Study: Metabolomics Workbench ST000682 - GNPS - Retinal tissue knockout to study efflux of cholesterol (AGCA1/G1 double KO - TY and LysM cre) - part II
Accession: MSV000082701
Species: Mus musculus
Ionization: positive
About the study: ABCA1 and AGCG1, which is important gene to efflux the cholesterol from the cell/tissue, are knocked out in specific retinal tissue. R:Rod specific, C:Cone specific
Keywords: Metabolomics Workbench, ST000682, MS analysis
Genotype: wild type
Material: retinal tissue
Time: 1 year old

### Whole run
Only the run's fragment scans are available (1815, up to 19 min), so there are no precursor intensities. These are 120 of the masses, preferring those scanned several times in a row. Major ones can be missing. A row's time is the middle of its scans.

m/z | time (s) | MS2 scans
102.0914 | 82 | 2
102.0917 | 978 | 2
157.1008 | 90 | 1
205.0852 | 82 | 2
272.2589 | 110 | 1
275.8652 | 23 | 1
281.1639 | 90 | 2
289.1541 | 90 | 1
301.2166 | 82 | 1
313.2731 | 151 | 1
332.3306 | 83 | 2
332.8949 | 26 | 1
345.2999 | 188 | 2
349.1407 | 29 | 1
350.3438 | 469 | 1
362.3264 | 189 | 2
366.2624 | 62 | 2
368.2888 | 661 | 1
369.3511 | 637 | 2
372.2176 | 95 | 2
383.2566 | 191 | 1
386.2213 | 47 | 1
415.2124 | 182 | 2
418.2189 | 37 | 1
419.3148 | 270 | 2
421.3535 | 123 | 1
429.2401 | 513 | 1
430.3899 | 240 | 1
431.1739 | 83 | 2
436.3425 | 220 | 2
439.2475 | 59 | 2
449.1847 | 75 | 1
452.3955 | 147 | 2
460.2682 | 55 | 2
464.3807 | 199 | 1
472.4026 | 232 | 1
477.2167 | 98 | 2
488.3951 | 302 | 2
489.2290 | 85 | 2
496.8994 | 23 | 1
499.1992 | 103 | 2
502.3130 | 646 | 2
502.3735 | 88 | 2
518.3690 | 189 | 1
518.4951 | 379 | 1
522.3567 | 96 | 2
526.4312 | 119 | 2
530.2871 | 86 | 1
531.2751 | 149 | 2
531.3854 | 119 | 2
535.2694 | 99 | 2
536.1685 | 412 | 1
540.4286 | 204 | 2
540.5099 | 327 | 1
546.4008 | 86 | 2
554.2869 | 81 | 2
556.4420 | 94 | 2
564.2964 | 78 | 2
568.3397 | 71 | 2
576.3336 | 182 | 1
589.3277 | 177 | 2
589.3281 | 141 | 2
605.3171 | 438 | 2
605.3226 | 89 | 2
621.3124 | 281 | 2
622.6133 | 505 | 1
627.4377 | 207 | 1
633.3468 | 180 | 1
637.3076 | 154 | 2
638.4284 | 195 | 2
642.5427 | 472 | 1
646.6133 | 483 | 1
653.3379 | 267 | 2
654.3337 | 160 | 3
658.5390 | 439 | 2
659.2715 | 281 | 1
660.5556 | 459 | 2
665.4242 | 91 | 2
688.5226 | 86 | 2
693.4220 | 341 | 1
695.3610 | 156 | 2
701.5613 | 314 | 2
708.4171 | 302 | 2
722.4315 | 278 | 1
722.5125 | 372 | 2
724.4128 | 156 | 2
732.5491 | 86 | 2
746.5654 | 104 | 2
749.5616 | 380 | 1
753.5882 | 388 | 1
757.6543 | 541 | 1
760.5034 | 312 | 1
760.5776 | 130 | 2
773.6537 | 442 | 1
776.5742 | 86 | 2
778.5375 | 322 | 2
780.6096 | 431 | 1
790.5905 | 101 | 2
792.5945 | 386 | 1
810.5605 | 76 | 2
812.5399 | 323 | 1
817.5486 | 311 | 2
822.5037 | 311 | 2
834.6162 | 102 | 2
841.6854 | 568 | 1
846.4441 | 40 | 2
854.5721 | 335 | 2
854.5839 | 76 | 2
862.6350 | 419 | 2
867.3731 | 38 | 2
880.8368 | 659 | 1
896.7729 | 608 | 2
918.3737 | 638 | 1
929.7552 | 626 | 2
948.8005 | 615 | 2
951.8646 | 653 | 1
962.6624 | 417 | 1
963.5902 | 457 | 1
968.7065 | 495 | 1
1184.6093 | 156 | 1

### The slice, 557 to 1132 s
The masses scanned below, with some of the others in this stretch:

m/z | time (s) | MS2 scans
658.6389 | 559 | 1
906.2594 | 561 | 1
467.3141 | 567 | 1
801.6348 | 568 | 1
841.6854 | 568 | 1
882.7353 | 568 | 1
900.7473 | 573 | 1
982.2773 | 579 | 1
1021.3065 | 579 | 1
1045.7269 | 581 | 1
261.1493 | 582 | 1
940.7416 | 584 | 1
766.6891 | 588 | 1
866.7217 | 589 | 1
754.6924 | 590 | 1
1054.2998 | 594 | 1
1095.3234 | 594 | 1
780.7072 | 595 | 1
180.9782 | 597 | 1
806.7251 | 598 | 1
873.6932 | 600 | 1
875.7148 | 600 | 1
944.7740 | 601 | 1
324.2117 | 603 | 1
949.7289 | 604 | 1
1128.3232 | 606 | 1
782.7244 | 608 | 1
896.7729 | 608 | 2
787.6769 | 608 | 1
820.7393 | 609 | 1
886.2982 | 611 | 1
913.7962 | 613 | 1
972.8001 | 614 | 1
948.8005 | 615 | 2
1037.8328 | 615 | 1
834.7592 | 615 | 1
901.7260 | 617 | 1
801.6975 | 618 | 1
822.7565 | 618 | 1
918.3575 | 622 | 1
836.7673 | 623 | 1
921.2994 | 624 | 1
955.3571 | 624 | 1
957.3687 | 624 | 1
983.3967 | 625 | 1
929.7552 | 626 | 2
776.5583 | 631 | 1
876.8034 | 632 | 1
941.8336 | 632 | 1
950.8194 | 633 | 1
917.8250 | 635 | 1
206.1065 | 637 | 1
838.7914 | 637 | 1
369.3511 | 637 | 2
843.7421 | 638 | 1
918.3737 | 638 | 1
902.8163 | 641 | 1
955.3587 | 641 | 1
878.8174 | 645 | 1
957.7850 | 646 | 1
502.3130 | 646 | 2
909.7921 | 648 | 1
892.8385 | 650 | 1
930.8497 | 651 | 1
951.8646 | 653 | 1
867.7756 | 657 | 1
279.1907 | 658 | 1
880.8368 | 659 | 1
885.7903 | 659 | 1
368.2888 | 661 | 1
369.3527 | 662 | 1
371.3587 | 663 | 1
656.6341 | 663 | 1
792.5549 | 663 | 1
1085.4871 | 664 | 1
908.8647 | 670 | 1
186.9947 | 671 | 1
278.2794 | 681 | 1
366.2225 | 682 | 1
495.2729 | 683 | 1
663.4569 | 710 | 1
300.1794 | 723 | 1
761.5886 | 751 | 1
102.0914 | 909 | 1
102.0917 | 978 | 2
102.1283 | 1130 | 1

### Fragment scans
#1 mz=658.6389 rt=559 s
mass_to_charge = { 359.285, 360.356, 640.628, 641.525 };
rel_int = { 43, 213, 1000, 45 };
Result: Neutral losses: H2O to 640.628. Candidate ion formulas, none certain: C40H84NO5+, score 0.70. The first would be C40H83NO5 as [M+H]+.

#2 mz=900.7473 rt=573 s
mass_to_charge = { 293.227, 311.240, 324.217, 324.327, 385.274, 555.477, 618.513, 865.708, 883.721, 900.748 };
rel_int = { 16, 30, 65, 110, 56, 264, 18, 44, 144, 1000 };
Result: The ion is C59H98NO5+. Estimated probability 0.98.
Annotated peaks: 293.227 C22H29+; 324.217 C18H30NO4+; 324.327 C21H42NO+; 385.274 C25H37O3+; 555.477 C37H63O3+; 618.513 C38H68NO5+; 865.708 C59H93O4+ loss of H2O + NH3; 883.721 C59H95O5+ loss of NH3; 900.748 precursor

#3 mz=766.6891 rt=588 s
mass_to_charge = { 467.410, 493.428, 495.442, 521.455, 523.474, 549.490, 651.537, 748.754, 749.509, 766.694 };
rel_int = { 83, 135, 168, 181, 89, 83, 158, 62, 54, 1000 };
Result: Lipid: TG 44:1 (C47H88O6, [M+NH4]+).
Annotated peaks: 467.410 C29H55O4+; 493.428 C31H57O4+; 495.442 C31H59O4+; 521.455 C33H61O4+; 523.474 C33H63O4+; 549.490 C35H65O4+; 766.694 precursor

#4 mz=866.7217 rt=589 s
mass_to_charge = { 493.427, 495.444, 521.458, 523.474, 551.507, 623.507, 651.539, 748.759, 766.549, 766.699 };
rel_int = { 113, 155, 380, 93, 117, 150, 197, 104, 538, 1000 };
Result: [M+NH4]+ of TG 52:7, C55H92O6 (rule-based lipid annotation).
Annotated peaks: 493.427 C31H57O4+; 495.444 C31H59O4+; 521.458 C33H61O4+; 523.474 C33H63O4+; 623.507 C41H67O4+; 651.539 C43H71O4+

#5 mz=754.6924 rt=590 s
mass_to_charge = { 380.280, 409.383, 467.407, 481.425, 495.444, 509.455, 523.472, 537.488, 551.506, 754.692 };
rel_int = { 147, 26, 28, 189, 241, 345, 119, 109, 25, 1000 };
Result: The ion is C46H92NO6+. Estimated probability 1.00.
Annotated peaks: 380.280 C22H38NO4+; 409.383 C30H49+; 467.407 C29H55O4+; 481.425 C30H57O4+; 495.444 C31H59O4+; 509.455 C32H61O4+; 523.472 C33H63O4+; 537.488 C34H65O4+; 551.506 C35H67O4+; 754.692 precursor

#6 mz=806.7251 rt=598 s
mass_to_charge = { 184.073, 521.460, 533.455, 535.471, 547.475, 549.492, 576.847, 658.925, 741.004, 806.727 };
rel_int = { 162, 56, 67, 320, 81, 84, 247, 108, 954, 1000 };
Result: [M+NH4]+ of TG 47:2, C50H92O6 (rule-based lipid annotation).
Annotated peaks: 521.460 C33H61O4+; 533.455 C34H61O4+; 535.471 C34H63O4+; 547.475 C35H63O4+; 549.492 C35H65O4+; 806.727 precursor

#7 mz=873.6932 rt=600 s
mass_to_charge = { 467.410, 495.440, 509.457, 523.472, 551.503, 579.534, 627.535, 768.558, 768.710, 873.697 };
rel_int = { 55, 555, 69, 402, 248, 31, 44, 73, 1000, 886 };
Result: Best ion formula, uncertain: C55H94NaO6+.
Annotated peaks: 768.710 C53H93NaO+•; 873.697 precursor

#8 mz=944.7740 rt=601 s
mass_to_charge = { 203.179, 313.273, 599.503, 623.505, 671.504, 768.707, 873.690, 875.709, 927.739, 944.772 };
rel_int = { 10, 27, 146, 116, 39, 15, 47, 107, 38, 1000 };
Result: The ion is C61H102NO6+. Estimated probability 0.99.
Annotated peaks: 203.179 C15H23+; 313.273 C19H37O3+; 599.503 C39H67O4+; 623.505 C41H67O4+; 671.504 C45H67O4+; 873.690 C56H91NO6+•; 875.709 C57H95O6+ loss of C4H7N; 927.739 C61H99O6+ loss of NH3; 944.772 precursor

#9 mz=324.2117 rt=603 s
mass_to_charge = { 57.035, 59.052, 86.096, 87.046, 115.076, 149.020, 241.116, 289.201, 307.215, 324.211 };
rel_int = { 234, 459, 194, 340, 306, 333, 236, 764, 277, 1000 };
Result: Small ions: 86.096 C5H12N+.

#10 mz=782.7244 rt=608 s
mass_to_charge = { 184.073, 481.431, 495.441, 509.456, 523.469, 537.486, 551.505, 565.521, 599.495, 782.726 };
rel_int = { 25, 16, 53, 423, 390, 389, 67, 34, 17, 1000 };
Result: triacylglycerol; TG 45:0; C48H92O6; [M+NH4]+.
Annotated peaks: 495.441 C31H59O4+; 509.456 C32H61O4+; 523.469 C33H63O4+; 537.486 C34H65O4+; 551.505 C35H67O4+; 565.521 C36H69O4+; 782.726 precursor

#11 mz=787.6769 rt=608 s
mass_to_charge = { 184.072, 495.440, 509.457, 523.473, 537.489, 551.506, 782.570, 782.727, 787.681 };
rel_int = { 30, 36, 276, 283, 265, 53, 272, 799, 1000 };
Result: Comes out with scan 10, and the two masses fit one molecule, C48H92O6, as [M+NH4]+ there and [M+Na]+ here. So this ion is probably C48H92NaO6+.

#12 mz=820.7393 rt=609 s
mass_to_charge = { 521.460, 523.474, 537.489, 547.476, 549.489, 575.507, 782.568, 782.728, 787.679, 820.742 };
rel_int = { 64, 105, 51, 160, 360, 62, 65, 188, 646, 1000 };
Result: The ion is C51H98NO6+. Estimated probability 0.99.
Annotated peaks: 521.460 C33H61O4+; 523.474 C33H63O4+; 537.489 C34H65O4+; 547.476 C35H63O4+; 549.489 C35H65O4+; 575.507 C37H67O4+; 782.728 C48H96NO6+ loss of C3H2; 820.742 precursor

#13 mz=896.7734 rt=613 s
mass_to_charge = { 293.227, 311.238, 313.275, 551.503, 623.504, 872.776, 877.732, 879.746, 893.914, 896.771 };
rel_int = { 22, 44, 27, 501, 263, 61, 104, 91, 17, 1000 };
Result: triacylglycerol; TG 54:6; C57H98O6; [M+NH4]+.
Annotated peaks: 293.227 C22H29+; 311.238 C22H31O+; 313.275 C19H37O3+; 551.503 C35H67O4+; 623.504 C41H67O4+; 879.746 C57H99O6+ loss of NH3; 896.771 precursor

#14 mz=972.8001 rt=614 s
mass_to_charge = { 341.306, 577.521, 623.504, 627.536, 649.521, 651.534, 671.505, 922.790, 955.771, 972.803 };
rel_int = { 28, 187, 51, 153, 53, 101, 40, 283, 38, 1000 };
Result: The ion is C63H106NO6+. Estimated probability 1.00.
Annotated peaks: 341.306 C21H41O3+; 577.521 C37H69O4+; 623.504 C41H67O4+; 627.536 C41H71O4+; 649.521 C43H69O4+; 651.534 C43H71O4+; 671.505 C45H67O4+; 922.790 C59H104NO6+ loss of C4H2; 955.771 C63H103O6+ loss of NH3; 972.803 precursor

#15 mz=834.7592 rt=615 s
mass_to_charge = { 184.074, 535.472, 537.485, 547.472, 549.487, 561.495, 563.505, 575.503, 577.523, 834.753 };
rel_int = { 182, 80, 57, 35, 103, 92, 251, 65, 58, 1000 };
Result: Formula only (level 4): ion C52H100NO6+; adduct uncertain.
Annotated peaks: 535.472 C34H63O4+; 537.485 C34H65O4+; 547.472 C35H63O4+; 549.487 C35H65O4+; 563.505 C36H67O4+; 575.503 C37H67O4+; 577.523 C37H69O4+; 834.753 precursor

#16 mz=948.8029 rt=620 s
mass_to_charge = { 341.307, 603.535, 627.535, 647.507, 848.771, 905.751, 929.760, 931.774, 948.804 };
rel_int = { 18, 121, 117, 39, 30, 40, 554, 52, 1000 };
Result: Level 3: TG 58:8 | C61H102O6 | [M+NH4]+. Sum composition; the individual chains are not resolved.
Annotated peaks: 603.535 C39H71O4+; 627.535 C41H71O4+; 647.507 C43H67O4+; 931.774 C61H103O6+ loss of NH3; 948.804 precursor

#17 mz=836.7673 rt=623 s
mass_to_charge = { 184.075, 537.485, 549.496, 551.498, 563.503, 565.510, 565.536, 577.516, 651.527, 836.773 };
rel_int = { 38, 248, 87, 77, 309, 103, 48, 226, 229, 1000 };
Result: The ion is C52H102NO6+. Estimated probability 0.95.
Annotated peaks: 184.075 C12H10NO+; 537.485 C34H65O4+; 563.503 C36H67O4+; 577.516 C37H69O4+; 836.773 precursor

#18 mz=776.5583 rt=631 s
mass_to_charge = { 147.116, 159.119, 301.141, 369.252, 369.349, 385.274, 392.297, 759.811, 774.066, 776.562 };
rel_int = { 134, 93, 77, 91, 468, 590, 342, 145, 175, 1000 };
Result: The ion is C45H79NO7P+. Estimated probability 0.92.
Annotated peaks: 147.116 C11H15+; 301.141 C11H26O7P+; 392.297 C27H38NO+; 776.562 precursor

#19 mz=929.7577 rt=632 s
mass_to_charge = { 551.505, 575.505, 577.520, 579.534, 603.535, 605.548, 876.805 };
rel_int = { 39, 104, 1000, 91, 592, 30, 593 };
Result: Best ion formula, uncertain: C59H102NaO6+.

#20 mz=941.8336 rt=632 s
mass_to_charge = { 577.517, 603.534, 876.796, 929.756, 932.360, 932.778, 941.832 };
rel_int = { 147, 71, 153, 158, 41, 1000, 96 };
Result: Best ion formula, uncertain: C59H109N2O6+. Another ion of the same compound would help confirm this. Much of the strong signal is not assigned to this ion.

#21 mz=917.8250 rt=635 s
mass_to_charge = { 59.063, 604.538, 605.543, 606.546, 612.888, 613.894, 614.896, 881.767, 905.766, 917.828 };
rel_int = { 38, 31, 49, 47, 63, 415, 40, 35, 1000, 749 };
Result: Best ion formula, uncertain: C57H109N2O6+. Another ion of the same compound would help confirm this. Much of the strong signal is not assigned to this ion.

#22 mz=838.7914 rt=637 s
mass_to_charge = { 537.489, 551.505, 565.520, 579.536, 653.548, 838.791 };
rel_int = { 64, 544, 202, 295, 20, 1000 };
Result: [M+NH4]+ of TG 49:0, C52H100O6 (rule-based lipid annotation).
Annotated peaks: 537.489 C34H65O4+; 551.505 C35H67O4+; 565.520 C36H69O4+; 579.536 C37H71O4+; 838.791 precursor

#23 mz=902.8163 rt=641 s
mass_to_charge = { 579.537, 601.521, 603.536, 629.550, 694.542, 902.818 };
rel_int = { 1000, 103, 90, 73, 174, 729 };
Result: C57H108NO6+; most likely C57H104O6 as [M+NH4]+. No structure assigned. Estimated probability 0.94.
Annotated peaks: 579.537 C37H71O4+; 601.521 C39H69O4+; 603.536 C39H71O4+; 629.550 C41H73O4+; 902.818 precursor

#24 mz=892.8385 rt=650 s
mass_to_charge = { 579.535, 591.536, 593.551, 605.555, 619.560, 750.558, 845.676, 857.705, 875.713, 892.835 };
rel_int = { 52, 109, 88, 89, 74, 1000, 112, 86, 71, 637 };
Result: Best ion formula, uncertain: C56H110NO6+. Much of the strong signal is not assigned to this ion.

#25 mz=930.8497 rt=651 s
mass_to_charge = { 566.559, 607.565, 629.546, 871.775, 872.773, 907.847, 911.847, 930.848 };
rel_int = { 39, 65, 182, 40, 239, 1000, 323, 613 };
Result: Best ion formula, uncertain: C59H112NO6+. Much of the strong signal is not assigned to this ion.

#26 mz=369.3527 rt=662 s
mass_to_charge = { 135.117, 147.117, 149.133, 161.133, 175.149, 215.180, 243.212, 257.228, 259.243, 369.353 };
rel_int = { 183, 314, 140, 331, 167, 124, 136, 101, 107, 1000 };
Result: The ion is C27H45+. Estimated probability 1.00.
Annotated peaks: 135.117 C10H15+; 147.117 C11H15+; 149.133 C11H17+; 161.133 C12H17+; 175.149 C13H19+ loss of C14H26; 215.180 C16H23+ loss of C11H22; 243.212 C18H27+ loss of C9H18; 257.228 C19H29+ loss of C8H16; 259.243 C19H31+ loss of C8H14; 369.353 precursor

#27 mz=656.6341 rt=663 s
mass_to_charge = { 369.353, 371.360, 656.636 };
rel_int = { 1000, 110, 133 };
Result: cholesteryl ester; CE 17:0; C44H78O2; [M+NH4]+.
Annotated peaks: 369.353 C27H45+; 656.636 precursor

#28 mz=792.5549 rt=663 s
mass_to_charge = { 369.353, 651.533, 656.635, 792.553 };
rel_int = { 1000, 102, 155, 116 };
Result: Best ion formula, uncertain: C45H79NO8P+. Estimated probability 0.65.
Annotated peaks: 369.353 C27H45+; 792.553 precursor

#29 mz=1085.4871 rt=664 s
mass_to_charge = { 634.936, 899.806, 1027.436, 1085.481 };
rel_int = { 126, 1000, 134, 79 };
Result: Best ion formula, uncertain: C52H77O24+. Much of the strong signal is not assigned to this ion.

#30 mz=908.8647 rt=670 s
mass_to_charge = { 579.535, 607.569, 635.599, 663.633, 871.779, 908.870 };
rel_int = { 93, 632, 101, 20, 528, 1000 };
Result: Level 3: TG 54:0 | C57H110O6 | [M+NH4]+.
Annotated peaks: 579.535 C37H71O4+; 607.569 C39H75O4+; 635.599 C41H79O4+; 908.870 precursor

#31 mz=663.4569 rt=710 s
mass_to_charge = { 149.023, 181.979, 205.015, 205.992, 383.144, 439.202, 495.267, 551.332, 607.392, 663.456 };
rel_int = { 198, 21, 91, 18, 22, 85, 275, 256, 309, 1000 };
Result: Likely Tris(2,4-di-tert-butylphenyl)phosphate, CC(C)(C)c1ccc(OP(=O)(Oc2ccc(C(C)(C)C)cc2C(C)(C)C)Oc2ccc(C(C)(C)C)cc2C(C)(C)C)c(C(C)(C)C)c1 or a close isomer (C42H63O4P, [M+H]+). Estimated probability 0.71.
Annotated peaks: 383.144 C22H24O4P+; 439.202 C26H32O4P+; 495.267 C30H40O4P+ loss of C12H24; 551.332 C34H48O4P+ loss of C8H16; 607.392 C38H56O4P+ loss of C4H8; 663.456 precursor
Possible structures for C42H63O4P [M+H]+ (probability): Tris(2,4-di-tert-butylphenyl)phosphate, CC(C)(C)c1ccc(OP(=O)(Oc2ccc(C(C)(C)C)cc2C(C)(C)C)Oc2ccc(C(C)(C)C)cc2C(C)(C)C)c(C(C)(C)C)c1: 0.38; tris(3,5-ditert-butylphenyl) phosphate, CC(C)(C)c1cc(OP(=O)(Oc2cc(C(C)(C)C)cc(C(C)(C)C)c2)Oc2cc(C(C)(C)C)cc(C(C)(C)C)c2)cc(C(C)(C)C)c1: 0.04; something else: 0.58

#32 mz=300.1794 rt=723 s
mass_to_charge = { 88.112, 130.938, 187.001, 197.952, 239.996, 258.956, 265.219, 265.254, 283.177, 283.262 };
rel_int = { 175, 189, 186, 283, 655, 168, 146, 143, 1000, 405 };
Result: Best ion formula, uncertain: C15H26NO5+.

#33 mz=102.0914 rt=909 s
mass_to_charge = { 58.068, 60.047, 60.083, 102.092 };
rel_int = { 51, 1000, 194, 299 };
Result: Best ion formula, uncertain: C5H12NO+. Much of the strong signal is not assigned to this ion.

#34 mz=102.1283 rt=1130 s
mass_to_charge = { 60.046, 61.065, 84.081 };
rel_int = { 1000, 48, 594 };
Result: Best ion formula, uncertain: C6H16N+. Much of the strong signal is not assigned to this ion.

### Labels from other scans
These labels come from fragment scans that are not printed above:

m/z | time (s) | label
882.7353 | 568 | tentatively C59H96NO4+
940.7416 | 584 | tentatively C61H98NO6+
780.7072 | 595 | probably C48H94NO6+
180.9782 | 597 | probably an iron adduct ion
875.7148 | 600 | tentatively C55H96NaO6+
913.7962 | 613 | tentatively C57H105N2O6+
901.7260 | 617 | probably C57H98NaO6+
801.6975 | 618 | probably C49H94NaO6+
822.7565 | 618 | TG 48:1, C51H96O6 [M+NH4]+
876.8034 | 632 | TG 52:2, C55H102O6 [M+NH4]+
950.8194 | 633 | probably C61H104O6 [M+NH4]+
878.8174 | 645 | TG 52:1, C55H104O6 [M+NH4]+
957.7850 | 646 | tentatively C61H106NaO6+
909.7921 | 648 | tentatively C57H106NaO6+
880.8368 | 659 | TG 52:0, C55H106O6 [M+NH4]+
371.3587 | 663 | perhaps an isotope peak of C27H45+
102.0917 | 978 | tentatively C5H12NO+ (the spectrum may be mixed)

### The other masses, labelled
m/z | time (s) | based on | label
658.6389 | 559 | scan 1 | not assigned
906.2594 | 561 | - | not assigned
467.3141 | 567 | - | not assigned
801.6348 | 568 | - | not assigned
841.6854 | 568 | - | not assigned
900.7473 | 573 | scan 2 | C59H98NO5+
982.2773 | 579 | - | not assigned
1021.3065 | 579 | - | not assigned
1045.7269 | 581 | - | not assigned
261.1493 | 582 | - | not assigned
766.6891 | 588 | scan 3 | TG 44:1, C47H88O6 [M+NH4]+
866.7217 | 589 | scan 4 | TG 52:7, C55H92O6 [M+NH4]+
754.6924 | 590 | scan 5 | C46H92NO6+
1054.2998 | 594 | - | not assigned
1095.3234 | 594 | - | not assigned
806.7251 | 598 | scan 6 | TG 47:2, C50H92O6 [M+NH4]+
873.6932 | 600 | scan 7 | tentatively C55H94NaO6+
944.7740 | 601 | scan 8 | C61H102NO6+
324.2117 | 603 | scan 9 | not assigned
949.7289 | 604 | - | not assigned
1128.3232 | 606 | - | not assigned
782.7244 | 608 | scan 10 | TG 45:0, C48H92O6 [M+NH4]+
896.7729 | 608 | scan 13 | TG 54:6, C57H98O6 [M+NH4]+
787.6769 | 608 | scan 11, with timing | probably [M+Na]+ of the molecule that gives 782.7244 (TG 45:0)
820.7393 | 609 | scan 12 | C51H98NO6+
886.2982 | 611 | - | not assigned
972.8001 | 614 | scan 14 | C63H106NO6+
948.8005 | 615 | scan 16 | TG 58:8, C61H102O6 [M+NH4]+
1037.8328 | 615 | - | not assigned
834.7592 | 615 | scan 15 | C52H100NO6+
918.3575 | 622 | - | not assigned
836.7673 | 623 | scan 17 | C52H102NO6+
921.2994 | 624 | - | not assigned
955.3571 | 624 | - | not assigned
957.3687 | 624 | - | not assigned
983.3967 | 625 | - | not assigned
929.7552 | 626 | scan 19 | tentatively C59H102NaO6+
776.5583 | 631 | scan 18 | C45H79NO7P+
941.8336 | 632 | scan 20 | tentatively C59H109N2O6+ (the spectrum may be mixed)
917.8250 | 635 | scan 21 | tentatively C57H109N2O6+ (the spectrum may be mixed)
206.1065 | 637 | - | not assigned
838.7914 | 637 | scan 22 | TG 49:0, C52H100O6 [M+NH4]+
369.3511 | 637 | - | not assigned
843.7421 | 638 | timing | probably [M+Na]+ of the molecule that gives 838.7914 (TG 49:0)
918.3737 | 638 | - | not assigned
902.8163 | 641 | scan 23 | probably C57H104O6 [M+NH4]+
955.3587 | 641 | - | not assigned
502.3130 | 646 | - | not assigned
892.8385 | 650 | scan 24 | tentatively C56H110NO6+ (the spectrum may be mixed)
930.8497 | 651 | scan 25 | tentatively C59H112NO6+ (the spectrum may be mixed)
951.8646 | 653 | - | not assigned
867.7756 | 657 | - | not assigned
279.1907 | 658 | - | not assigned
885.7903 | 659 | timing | probably [M+Na]+ of the molecule that gives 880.8368 (TG 52:0)
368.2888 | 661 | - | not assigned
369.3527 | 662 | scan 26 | C27H45+
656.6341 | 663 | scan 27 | CE 17:0, C44H78O2 [M+NH4]+
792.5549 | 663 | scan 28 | tentatively C45H79NO8P+
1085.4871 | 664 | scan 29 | tentatively C52H77O24+ (the spectrum may be mixed)
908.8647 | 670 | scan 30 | TG 54:0, C57H110O6 [M+NH4]+
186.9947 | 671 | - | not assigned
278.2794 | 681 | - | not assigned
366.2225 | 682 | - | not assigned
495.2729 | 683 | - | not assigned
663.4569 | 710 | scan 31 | likely Tris(2,4-di-tert-butylphenyl)phosphate or an isomer, C42H63O4P [M+H]+, usually a lab contaminant
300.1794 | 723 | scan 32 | tentatively C15H26NO5+
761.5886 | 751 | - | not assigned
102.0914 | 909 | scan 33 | tentatively C5H12NO+ (the spectrum may be mixed)
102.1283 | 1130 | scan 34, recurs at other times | tentatively C6H16N+ (the spectrum may be mixed) (perhaps background, or a peak's tail)

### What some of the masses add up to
- At 608 s, 2 masses probably come from one molecule, TG 45:0 (C48H92O6): 782.7244 [M+NH4]+ and 787.6769 [M+Na]+.
- At 637 s, 2 masses probably come from one molecule, TG 49:0 (C52H100O6): 838.7914 [M+NH4]+ and 843.7421 [M+Na]+.
- At 659 s, 2 masses probably come from one molecule, TG 52:0 (C55H106O6): 880.8368 [M+NH4]+ and 885.7903 [M+Na]+.